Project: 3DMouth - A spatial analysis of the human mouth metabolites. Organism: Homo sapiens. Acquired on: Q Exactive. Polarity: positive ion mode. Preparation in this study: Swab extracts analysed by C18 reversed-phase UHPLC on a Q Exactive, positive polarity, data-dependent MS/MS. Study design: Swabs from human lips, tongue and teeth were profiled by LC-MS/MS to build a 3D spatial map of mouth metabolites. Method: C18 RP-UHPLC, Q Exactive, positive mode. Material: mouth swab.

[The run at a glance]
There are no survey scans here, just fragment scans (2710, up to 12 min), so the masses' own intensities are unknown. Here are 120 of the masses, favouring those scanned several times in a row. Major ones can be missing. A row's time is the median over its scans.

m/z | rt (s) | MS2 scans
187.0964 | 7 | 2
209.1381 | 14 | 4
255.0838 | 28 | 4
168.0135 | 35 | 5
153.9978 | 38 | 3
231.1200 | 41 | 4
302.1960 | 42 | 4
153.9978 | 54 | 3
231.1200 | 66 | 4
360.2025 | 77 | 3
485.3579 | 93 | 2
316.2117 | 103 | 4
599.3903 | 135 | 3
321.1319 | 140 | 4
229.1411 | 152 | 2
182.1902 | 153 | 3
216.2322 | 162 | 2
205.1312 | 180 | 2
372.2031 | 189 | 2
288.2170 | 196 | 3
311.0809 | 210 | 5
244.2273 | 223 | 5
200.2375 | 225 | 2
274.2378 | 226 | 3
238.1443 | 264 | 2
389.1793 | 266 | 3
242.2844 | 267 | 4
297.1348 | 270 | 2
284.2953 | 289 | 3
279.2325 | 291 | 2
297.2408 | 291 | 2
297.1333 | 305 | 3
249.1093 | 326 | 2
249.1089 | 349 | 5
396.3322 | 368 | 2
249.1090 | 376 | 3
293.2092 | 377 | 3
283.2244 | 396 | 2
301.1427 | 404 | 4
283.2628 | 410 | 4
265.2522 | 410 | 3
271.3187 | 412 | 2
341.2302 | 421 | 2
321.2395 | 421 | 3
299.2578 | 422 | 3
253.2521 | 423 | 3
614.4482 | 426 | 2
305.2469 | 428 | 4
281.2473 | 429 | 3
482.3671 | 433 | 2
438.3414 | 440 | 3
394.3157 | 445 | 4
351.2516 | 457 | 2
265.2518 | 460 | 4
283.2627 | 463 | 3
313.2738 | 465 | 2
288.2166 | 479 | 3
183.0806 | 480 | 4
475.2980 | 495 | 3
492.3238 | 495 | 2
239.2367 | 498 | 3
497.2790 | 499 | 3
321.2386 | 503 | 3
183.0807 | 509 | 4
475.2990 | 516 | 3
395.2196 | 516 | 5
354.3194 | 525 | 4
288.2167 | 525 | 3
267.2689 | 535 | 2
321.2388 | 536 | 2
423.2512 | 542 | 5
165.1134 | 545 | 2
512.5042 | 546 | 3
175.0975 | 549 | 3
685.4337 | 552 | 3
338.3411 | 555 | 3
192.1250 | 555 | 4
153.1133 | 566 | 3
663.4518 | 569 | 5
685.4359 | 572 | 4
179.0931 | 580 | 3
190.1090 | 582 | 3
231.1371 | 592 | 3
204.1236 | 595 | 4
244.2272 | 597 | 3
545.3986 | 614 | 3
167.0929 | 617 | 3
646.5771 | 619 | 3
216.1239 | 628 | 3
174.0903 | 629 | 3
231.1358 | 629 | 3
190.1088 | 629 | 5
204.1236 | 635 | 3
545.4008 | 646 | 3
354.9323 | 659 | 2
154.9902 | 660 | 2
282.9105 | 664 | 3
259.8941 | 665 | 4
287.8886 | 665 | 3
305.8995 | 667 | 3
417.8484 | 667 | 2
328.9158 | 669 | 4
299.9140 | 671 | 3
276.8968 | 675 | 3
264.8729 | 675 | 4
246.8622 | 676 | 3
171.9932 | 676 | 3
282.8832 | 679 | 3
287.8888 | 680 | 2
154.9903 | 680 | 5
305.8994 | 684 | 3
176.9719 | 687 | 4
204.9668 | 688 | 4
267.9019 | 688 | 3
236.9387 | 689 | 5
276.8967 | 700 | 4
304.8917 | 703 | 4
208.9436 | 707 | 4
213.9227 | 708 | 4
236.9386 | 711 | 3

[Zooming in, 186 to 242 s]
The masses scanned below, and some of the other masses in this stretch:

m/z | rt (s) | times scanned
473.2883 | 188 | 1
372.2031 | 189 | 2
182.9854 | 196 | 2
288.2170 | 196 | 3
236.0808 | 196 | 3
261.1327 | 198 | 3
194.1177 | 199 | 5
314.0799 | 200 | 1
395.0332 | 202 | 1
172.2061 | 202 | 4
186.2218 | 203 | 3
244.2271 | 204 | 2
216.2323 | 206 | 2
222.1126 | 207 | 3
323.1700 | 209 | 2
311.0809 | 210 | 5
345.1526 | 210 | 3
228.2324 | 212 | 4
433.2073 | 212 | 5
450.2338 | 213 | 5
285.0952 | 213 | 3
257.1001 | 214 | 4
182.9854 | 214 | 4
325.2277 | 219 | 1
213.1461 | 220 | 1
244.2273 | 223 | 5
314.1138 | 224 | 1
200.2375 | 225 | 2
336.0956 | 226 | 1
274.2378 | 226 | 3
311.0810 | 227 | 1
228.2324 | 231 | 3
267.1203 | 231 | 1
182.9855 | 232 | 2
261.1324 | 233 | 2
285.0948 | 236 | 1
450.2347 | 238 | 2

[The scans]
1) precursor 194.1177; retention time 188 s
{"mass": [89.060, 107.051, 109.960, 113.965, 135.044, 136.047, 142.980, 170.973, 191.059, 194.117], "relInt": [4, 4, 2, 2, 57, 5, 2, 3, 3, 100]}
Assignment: The ion is C11H16NO2+. (p = 0.99).
Assigned peaks:
m/z 107.051 C7H7O+ (C4H9NO lost)
m/z 135.044 C8H7O2+ (C3H9N lost)
m/z 194.117 precursor

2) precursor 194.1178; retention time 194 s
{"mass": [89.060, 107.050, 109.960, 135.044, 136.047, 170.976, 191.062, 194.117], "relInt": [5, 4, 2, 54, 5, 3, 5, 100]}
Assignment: The ion is C11H16NO2+. (p = 0.99).
Assigned peaks:
m/z 107.050 C7H7O+ (C4H9NO lost)
m/z 135.044 C8H7O2+ (C3H9N lost)
m/z 194.117 precursor

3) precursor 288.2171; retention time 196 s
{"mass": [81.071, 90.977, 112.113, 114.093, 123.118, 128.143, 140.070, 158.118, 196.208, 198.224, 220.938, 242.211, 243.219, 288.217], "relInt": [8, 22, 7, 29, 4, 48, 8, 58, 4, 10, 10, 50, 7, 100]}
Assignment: The ion is C15H30NO4+. (p = 0.97). Likely class: Carboxylic acids and derivatives. A better scan would help confirm this.
Assigned peaks:
m/z 81.071 C6H9+
m/z 112.113 C7H14N+
m/z 114.093 C6H12NO+
m/z 123.118 C9H15+
m/z 128.143 C8H18N+
m/z 140.070 C7H10NO2+
m/z 158.118 C8H16NO2+
m/z 196.208 C13H26N+ (C2H4O4 lost)
m/z 198.224 C13H28N+ (C2H2O4 lost)
m/z 242.211 C14H28NO2+ (CH2O2 lost)
m/z 288.217 precursor

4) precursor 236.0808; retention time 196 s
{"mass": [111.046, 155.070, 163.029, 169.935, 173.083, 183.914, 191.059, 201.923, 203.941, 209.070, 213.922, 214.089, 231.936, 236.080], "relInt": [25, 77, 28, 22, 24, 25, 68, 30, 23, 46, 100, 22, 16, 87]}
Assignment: Precursor loses HCN to 209.070, CH3NO to 191.059.

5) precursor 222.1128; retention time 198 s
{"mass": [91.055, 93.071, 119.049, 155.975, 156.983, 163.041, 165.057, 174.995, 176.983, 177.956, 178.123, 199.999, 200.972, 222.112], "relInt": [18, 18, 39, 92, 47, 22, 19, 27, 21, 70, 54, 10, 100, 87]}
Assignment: The ion is C12H16NO3+. Some main peaks are unassigned, so the spectrum may be mixed.

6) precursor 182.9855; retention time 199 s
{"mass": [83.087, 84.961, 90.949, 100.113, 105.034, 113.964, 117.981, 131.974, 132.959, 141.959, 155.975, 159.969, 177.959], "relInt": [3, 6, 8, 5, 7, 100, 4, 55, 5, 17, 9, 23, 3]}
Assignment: Likely inorganic or metal-containing ion. (p = 0.80)

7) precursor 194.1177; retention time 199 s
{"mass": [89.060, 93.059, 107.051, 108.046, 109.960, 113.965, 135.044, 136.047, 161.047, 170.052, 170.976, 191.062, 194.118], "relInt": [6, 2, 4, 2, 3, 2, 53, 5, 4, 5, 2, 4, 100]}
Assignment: The ion is C11H16NO2+. (p = 0.99).
Assigned peaks:
m/z 107.051 C7H7O+ (C4H9NO lost)
m/z 135.044 C8H7O2+ (C3H9N lost)
m/z 194.118 precursor

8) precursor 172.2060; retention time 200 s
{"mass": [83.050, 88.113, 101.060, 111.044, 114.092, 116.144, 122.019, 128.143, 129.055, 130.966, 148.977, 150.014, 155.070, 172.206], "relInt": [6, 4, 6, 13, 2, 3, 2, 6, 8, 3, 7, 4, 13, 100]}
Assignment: Best ion formula, uncertain: C11H26N+. The call may need more than this one scan.

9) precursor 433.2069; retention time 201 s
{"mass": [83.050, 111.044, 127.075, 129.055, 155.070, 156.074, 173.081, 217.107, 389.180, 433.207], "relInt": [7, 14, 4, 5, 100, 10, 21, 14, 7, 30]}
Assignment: [M+H]+ of C20H32O10; best candidate, uncertain: 1,4,7,14,17,20-hexaoxacyclohexacosane-8,13,21,26-tetrone, O=C1CCCCC(=O)OCCOCCOC(=O)CCCCC(=O)OCCOCCO1. (p = 0.67). Likely class: Carboxylic acids and derivatives.
Candidates for C20H32O10 [M+H]+, with the chance of each:
1,4,7,14,17,20-hexaoxacyclohexacosane-8,13,21,26-tetrone, O=C1CCCCC(=O)OCCOCCOC(=O)CCCCC(=O)OCCOCCO1, p=67%
not listed, p=33%
Assigned peaks:
m/z 83.050 C5H7O+
m/z 111.044 C6H7O2+
m/z 127.075 C7H11O2+
m/z 129.055 C6H9O3+
m/z 155.070 C8H11O3+
m/z 173.081 C8H13O4+
m/z 217.107 C10H17O5+
m/z 389.180 C18H29O9+ (C2H4O lost)
m/z 433.207 precursor

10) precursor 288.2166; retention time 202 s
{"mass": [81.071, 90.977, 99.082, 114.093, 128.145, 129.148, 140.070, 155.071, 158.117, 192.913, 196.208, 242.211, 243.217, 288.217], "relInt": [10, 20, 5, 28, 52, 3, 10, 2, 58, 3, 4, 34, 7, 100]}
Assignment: The ion is C15H30NO4+. A better scan would help confirm this. (p = 0.96).
Assigned peaks:
m/z 81.071 C6H9+
m/z 99.082 C6H11O+
m/z 114.093 C6H12NO+
m/z 128.145 C8H18N+
m/z 140.070 C7H10NO2+
m/z 158.117 C8H16NO2+
m/z 196.208 C13H26N+ (C2H4O4 lost)
m/z 242.211 C14H28NO2+ (CH2O2 lost)
m/z 288.217 precursor

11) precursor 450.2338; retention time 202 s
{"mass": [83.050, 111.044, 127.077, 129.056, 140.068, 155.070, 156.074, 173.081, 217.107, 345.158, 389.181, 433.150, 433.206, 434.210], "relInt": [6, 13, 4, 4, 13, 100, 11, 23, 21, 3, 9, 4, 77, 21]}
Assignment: [M+NH4]+ of C20H32O10, probably 1,4,7,14,17,20-hexaoxacyclohexacosane-8,13,21,26-tetrone, O=C1CCCCC(=O)OCCOCCOC(=O)CCCCC(=O)OCCOCCO1. (p = 0.74). Likely class: Carboxylic acids and derivatives.
Candidates for C20H32O10 [M+NH4]+, with the chance of each:
1,4,7,14,17,20-hexaoxacyclohexacosane-8,13,21,26-tetrone, O=C1CCCCC(=O)OCCOCCOC(=O)CCCCC(=O)OCCOCCO1, p=74%
not listed, p=26%
Assigned peaks:
m/z 83.050 C5H7O+
m/z 111.044 C6H7O2+
m/z 127.077 C7H11O2+
m/z 129.056 C6H9O3+
m/z 155.070 C8H11O3+
m/z 173.081 C8H13O4+
m/z 217.107 C10H17O5+
m/z 389.181 C18H29O9+ (C2H7NO lost)
m/z 433.206 C20H33O10+ (NH3 lost)

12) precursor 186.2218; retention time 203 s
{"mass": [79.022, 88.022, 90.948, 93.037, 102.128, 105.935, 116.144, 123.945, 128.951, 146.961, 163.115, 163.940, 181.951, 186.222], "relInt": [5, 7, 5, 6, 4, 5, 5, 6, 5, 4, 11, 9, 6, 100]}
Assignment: Best ion formula, uncertain: C12H28N+. The call may need more than this one scan.

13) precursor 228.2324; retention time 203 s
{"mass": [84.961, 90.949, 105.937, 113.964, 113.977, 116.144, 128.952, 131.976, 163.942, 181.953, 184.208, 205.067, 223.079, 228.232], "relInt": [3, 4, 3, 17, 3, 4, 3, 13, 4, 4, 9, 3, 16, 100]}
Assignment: Best ion formula, uncertain: C14H30NO+. A better scan would help confirm this.

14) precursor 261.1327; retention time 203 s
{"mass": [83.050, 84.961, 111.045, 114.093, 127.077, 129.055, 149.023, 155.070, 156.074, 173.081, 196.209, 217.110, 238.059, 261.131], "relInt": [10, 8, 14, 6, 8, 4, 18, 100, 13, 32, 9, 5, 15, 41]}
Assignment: Likely magnesium adduct ion: MgC12H19N3O2+. (p = 0.65)

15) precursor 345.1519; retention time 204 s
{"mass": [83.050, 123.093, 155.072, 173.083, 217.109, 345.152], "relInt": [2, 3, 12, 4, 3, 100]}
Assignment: Fragments with one fitting formula: 123.093 C7H11N2+. Ranked ion formulas (unconfirmed): C12H21N6O6+ 0.11.

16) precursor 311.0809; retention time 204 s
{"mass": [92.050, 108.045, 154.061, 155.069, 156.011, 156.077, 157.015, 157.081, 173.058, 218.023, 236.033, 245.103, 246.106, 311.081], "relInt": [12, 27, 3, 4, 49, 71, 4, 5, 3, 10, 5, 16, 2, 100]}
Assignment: C12H14N4O4S, seen as [M+H]+. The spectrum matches Sulfadimethoxine, O=S(=O)(Nc1cc(OC)nc(OC)n1)c1ccc(N)cc1 (MSI level 2). Could also be Sulfadoxine (COc1ncnc(NS(=O)(=O)c2ccc(N)cc2)c1OC). Belongs to Benzenoids > Benzene and substituted derivatives.
Assigned peaks:
m/z 92.050 C6H6N+
m/z 108.045 C6H6NO+
m/z 154.061 C6H8N3O2+
m/z 156.011 C6H6NO2S+
m/z 156.077 C6H10N3O2+
m/z 245.103 C12H13N4O2+ (H2O2S lost)
m/z 311.081 precursor

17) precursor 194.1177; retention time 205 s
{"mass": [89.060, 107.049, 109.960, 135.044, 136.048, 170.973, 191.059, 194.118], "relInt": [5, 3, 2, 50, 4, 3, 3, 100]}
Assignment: The ion is C11H16NO2+. (p = 0.99).
Assigned peaks:
m/z 107.049 C7H7O+ (C4H9NO lost)
m/z 135.044 C8H7O2+ (C3H9N lost)
m/z 194.118 precursor

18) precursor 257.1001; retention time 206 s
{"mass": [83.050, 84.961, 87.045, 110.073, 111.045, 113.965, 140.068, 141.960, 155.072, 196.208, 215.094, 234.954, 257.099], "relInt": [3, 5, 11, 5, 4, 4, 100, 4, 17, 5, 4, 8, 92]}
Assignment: The ion is C10H18NaO6+. Another ion of the same compound would help confirm this.

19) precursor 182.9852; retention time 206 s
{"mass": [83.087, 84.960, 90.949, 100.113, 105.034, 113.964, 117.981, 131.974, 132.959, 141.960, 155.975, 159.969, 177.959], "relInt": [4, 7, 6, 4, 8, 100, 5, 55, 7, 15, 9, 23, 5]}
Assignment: Likely inorganic or metal-containing ion. (p = 0.80)

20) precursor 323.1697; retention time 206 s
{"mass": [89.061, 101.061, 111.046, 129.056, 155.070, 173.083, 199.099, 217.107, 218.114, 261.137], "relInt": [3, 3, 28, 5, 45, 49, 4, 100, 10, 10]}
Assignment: [M+H]+ of C14H26O8, probably bis[2-(2-hydroxyethoxy)ethyl] hexanedioate, O=C(CCCCC(=O)OCCOCCO)OCCOCCO. (p = 0.74).
Candidates for C14H26O8 [M+H]+, with the chance of each:
bis[2-(2-hydroxyethoxy)ethyl] hexanedioate, O=C(CCCCC(=O)OCCOCCO)OCCOCCO, p=74%
not listed, p=26%
Assigned peaks:
m/z 111.046 C6H7O2+
m/z 129.056 C6H9O3+
m/z 155.070 C8H11O3+
m/z 173.083 C8H13O4+
m/z 217.107 C10H17O5+
m/z 261.137 C12H21O6+ (C2H6O2 lost)

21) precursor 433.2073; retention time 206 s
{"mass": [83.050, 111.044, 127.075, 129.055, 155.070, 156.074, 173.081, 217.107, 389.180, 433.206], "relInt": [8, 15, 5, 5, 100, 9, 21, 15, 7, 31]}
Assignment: [M+H]+ of C20H32O10; best candidate, uncertain: 1,4,7,14,17,20-hexaoxacyclohexacosane-8,13,21,26-tetrone, O=C1CCCCC(=O)OCCOCCOC(=O)CCCCC(=O)OCCOCCO1. (p = 0.67). Likely class: Carboxylic acids and derivatives.
Candidates for C20H32O10 [M+H]+, with the chance of each:
1,4,7,14,17,20-hexaoxacyclohexacosane-8,13,21,26-tetrone, O=C1CCCCC(=O)OCCOCCOC(=O)CCCCC(=O)OCCOCCO1, p=67%
not listed, p=33%
Assigned peaks:
m/z 83.050 C5H7O+
m/z 111.044 C6H7O2+
m/z 127.075 C7H11O2+
m/z 129.055 C6H9O3+
m/z 155.070 C8H11O3+
m/z 173.081 C8H13O4+
m/z 217.107 C10H17O5+
m/z 389.180 C18H29O9+ (C2H4O lost)
m/z 433.206 precursor

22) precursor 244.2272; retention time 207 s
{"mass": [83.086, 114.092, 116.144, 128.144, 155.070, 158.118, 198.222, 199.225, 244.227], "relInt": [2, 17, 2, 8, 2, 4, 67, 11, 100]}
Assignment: Likely formula C14H29NO2 ([M+H]+, ion C14H30NO2+). (p = 0.91). Likely class: Carboxylic acids and derivatives. A better scan would help confirm this.
Assigned peaks:
m/z 114.092 C6H12NO+
m/z 128.144 C8H18N+
m/z 158.118 C8H16NO2+ (C6H14 lost)
m/z 198.222 C13H28N+ (CH2O2 lost)
m/z 244.227 precursor

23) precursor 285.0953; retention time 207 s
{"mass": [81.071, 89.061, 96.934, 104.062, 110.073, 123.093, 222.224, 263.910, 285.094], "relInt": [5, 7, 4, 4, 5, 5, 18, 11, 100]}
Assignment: Best ion formula, uncertain: C11H18NaO7+. Another ion of the same compound would help confirm this.

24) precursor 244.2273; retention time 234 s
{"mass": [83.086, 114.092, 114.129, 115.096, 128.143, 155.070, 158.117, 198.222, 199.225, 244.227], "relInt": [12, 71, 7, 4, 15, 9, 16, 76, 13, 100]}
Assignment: Likely formula C14H29NO2 ([M+H]+, ion C14H30NO2+). (p = 0.91). Likely class: Carboxylic acids and derivatives. A better scan would help confirm this.
Assigned peaks:
m/z 83.086 C6H11+
m/z 114.092 C6H12NO+
m/z 114.129 C7H16N+
m/z 128.143 C8H18N+
m/z 158.117 C8H16NO2+ (C6H14 lost)
m/z 198.222 C13H28N+ (CH2O2 lost)
m/z 244.227 precursor

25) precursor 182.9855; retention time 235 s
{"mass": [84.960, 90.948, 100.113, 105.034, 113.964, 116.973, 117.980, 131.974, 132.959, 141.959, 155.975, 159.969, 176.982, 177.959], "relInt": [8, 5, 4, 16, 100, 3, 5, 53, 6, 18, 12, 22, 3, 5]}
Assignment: Likely inorganic or metal-containing ion. (p = 0.80)

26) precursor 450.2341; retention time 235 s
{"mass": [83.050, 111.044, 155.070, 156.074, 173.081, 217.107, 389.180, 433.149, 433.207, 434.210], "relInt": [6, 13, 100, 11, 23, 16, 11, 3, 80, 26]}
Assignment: [M+NH4]+ of C20H32O10, probably 1,4,7,14,17,20-hexaoxacyclohexacosane-8,13,21,26-tetrone, O=C1CCCCC(=O)OCCOCCOC(=O)CCCCC(=O)OCCOCCO1. (p = 0.74). Likely class: Carboxylic acids and derivatives.
Candidates for C20H32O10 [M+NH4]+, with the chance of each:
1,4,7,14,17,20-hexaoxacyclohexacosane-8,13,21,26-tetrone, O=C1CCCCC(=O)OCCOCCOC(=O)CCCCC(=O)OCCOCCO1, p=74%
not listed, p=26%
Assigned peaks:
m/z 83.050 C5H7O+
m/z 111.044 C6H7O2+
m/z 155.070 C8H11O3+
m/z 173.081 C8H13O4+
m/z 217.107 C10H17O5+
m/z 389.180 C18H29O9+ (C2H7NO lost)
m/z 433.207 C20H33O10+ (NH3 lost)

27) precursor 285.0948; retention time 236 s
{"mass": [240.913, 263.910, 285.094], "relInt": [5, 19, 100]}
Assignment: The ion is C11H18NaO7+. Another ion of the same compound would help confirm this.

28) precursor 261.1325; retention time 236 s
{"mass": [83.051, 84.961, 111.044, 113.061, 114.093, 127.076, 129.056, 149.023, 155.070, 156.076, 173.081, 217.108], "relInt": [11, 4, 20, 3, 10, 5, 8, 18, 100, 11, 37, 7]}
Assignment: Likely magnesium adduct ion: MgC12H19N3O2+. (p = 0.65)

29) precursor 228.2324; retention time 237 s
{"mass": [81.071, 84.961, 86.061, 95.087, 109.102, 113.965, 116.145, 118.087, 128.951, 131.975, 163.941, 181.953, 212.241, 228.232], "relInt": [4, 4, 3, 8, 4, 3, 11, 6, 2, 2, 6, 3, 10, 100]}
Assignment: Best ion formula, uncertain: C14H30NO+. A better scan would help confirm this.

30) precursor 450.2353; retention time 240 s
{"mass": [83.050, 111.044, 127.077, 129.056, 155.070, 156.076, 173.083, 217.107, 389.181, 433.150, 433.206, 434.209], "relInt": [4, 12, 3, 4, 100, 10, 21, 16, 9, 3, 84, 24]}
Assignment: [M+NH4]+ of C20H32O10, probably 1,4,7,14,17,20-hexaoxacyclohexacosane-8,13,21,26-tetrone, O=C1CCCCC(=O)OCCOCCOC(=O)CCCCC(=O)OCCOCCO1. (p = 0.74). Likely class: Carboxylic acids and derivatives.
Candidates for C20H32O10 [M+NH4]+, with the chance of each:
1,4,7,14,17,20-hexaoxacyclohexacosane-8,13,21,26-tetrone, O=C1CCCCC(=O)OCCOCCOC(=O)CCCCC(=O)OCCOCCO1, p=74%
not listed, p=26%
Assigned peaks:
m/z 83.050 C5H7O+
m/z 111.044 C6H7O2+
m/z 155.070 C8H11O3+
m/z 173.083 C8H13O4+
m/z 217.107 C10H17O5+
m/z 389.181 C18H29O9+ (C2H7NO lost)
m/z 433.206 C20H33O10+ (NH3 lost)

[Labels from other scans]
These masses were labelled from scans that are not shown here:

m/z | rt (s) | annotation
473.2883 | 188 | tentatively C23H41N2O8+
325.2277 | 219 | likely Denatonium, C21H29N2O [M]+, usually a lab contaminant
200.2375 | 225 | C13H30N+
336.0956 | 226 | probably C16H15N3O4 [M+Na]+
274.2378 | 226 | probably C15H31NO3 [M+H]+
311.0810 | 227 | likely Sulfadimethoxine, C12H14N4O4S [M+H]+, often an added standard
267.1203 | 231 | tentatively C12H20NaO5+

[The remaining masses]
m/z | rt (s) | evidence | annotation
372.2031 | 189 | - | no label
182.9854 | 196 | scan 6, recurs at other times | probably an inorganic or metal-containing ion (perhaps background, or a peak's tail)
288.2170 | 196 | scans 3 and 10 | probably C15H30NO4+
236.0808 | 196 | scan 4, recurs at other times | no label (perhaps background, or a peak's tail)
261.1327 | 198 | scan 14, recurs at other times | probably a magnesium adduct ion (perhaps background, or a peak's tail)
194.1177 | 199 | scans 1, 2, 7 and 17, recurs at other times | C11H16NO2+ (perhaps background, or a peak's tail)
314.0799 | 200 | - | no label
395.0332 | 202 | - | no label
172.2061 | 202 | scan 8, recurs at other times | tentatively C11H26N+ (perhaps background, or a peak's tail)
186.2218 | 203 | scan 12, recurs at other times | tentatively C12H28N+ (perhaps background, or a peak's tail)
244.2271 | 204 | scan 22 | probably C14H29NO2 [M+H]+
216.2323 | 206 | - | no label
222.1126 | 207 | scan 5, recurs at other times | probably C12H16NO3+ (the spectrum may be mixed) (perhaps background, or a peak's tail)
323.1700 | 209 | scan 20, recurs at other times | likely bis[2-(2-hydroxyethoxy)ethyl] hexanedioate, C14H26O8 [M+H]+, usually a lab contaminant (perhaps background, or a peak's tail)
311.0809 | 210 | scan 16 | putatively Sulfadimethoxine or an isomer, C12H14N4O4S [M+H]+, often an added standard
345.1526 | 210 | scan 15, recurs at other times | no label (perhaps background, or a peak's tail)
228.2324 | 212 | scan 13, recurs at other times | tentatively C14H30NO+ (perhaps background, or a peak's tail)
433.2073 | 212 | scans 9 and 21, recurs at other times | tentatively 1,4,7,14,17,20-hexaoxacyclohexacosane-8,13,21,26-tetrone, C20H32O10 [M+H]+, usually a lab contaminant (perhaps background, or a peak's tail)
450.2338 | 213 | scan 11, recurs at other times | likely 1,4,7,14,17,20-hexaoxacyclohexacosane-8,13,21,26-tetrone, C20H32O10 [M+NH4]+, usually a lab contaminant (perhaps background, or a peak's tail)
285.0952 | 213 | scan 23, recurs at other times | tentatively C11H18NaO7+ (perhaps background, or a peak's tail)
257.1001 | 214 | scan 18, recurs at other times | probably C10H18NaO6+ (perhaps background, or a peak's tail)
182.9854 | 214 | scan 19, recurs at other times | probably an inorganic or metal-containing ion (perhaps background, or a peak's tail)
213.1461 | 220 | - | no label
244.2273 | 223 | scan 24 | probably C14H29NO2 [M+H]+
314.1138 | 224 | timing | probably [M+H]+ of the molecule that gives 336.0956 (C16H15N3O4)
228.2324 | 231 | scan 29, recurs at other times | tentatively C14H30NO+ (perhaps background, or a peak's tail)
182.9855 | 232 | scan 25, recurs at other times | probably an inorganic or metal-containing ion (perhaps background, or a peak's tail)
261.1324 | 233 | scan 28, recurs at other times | probably a magnesium adduct ion (perhaps background, or a peak's tail)
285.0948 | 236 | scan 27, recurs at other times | probably C11H18NaO7+ (perhaps background, or a peak's tail)
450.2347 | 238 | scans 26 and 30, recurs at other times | likely 1,4,7,14,17,20-hexaoxacyclohexacosane-8,13,21,26-tetrone, C20H32O10 [M+NH4]+, usually a lab contaminant (perhaps background, or a peak's tail)

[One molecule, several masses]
- At 226 s, 2 masses probably come from one molecule, C16H15N3O4: 336.0956 [M+Na]+ and 314.1138 [M+H]+.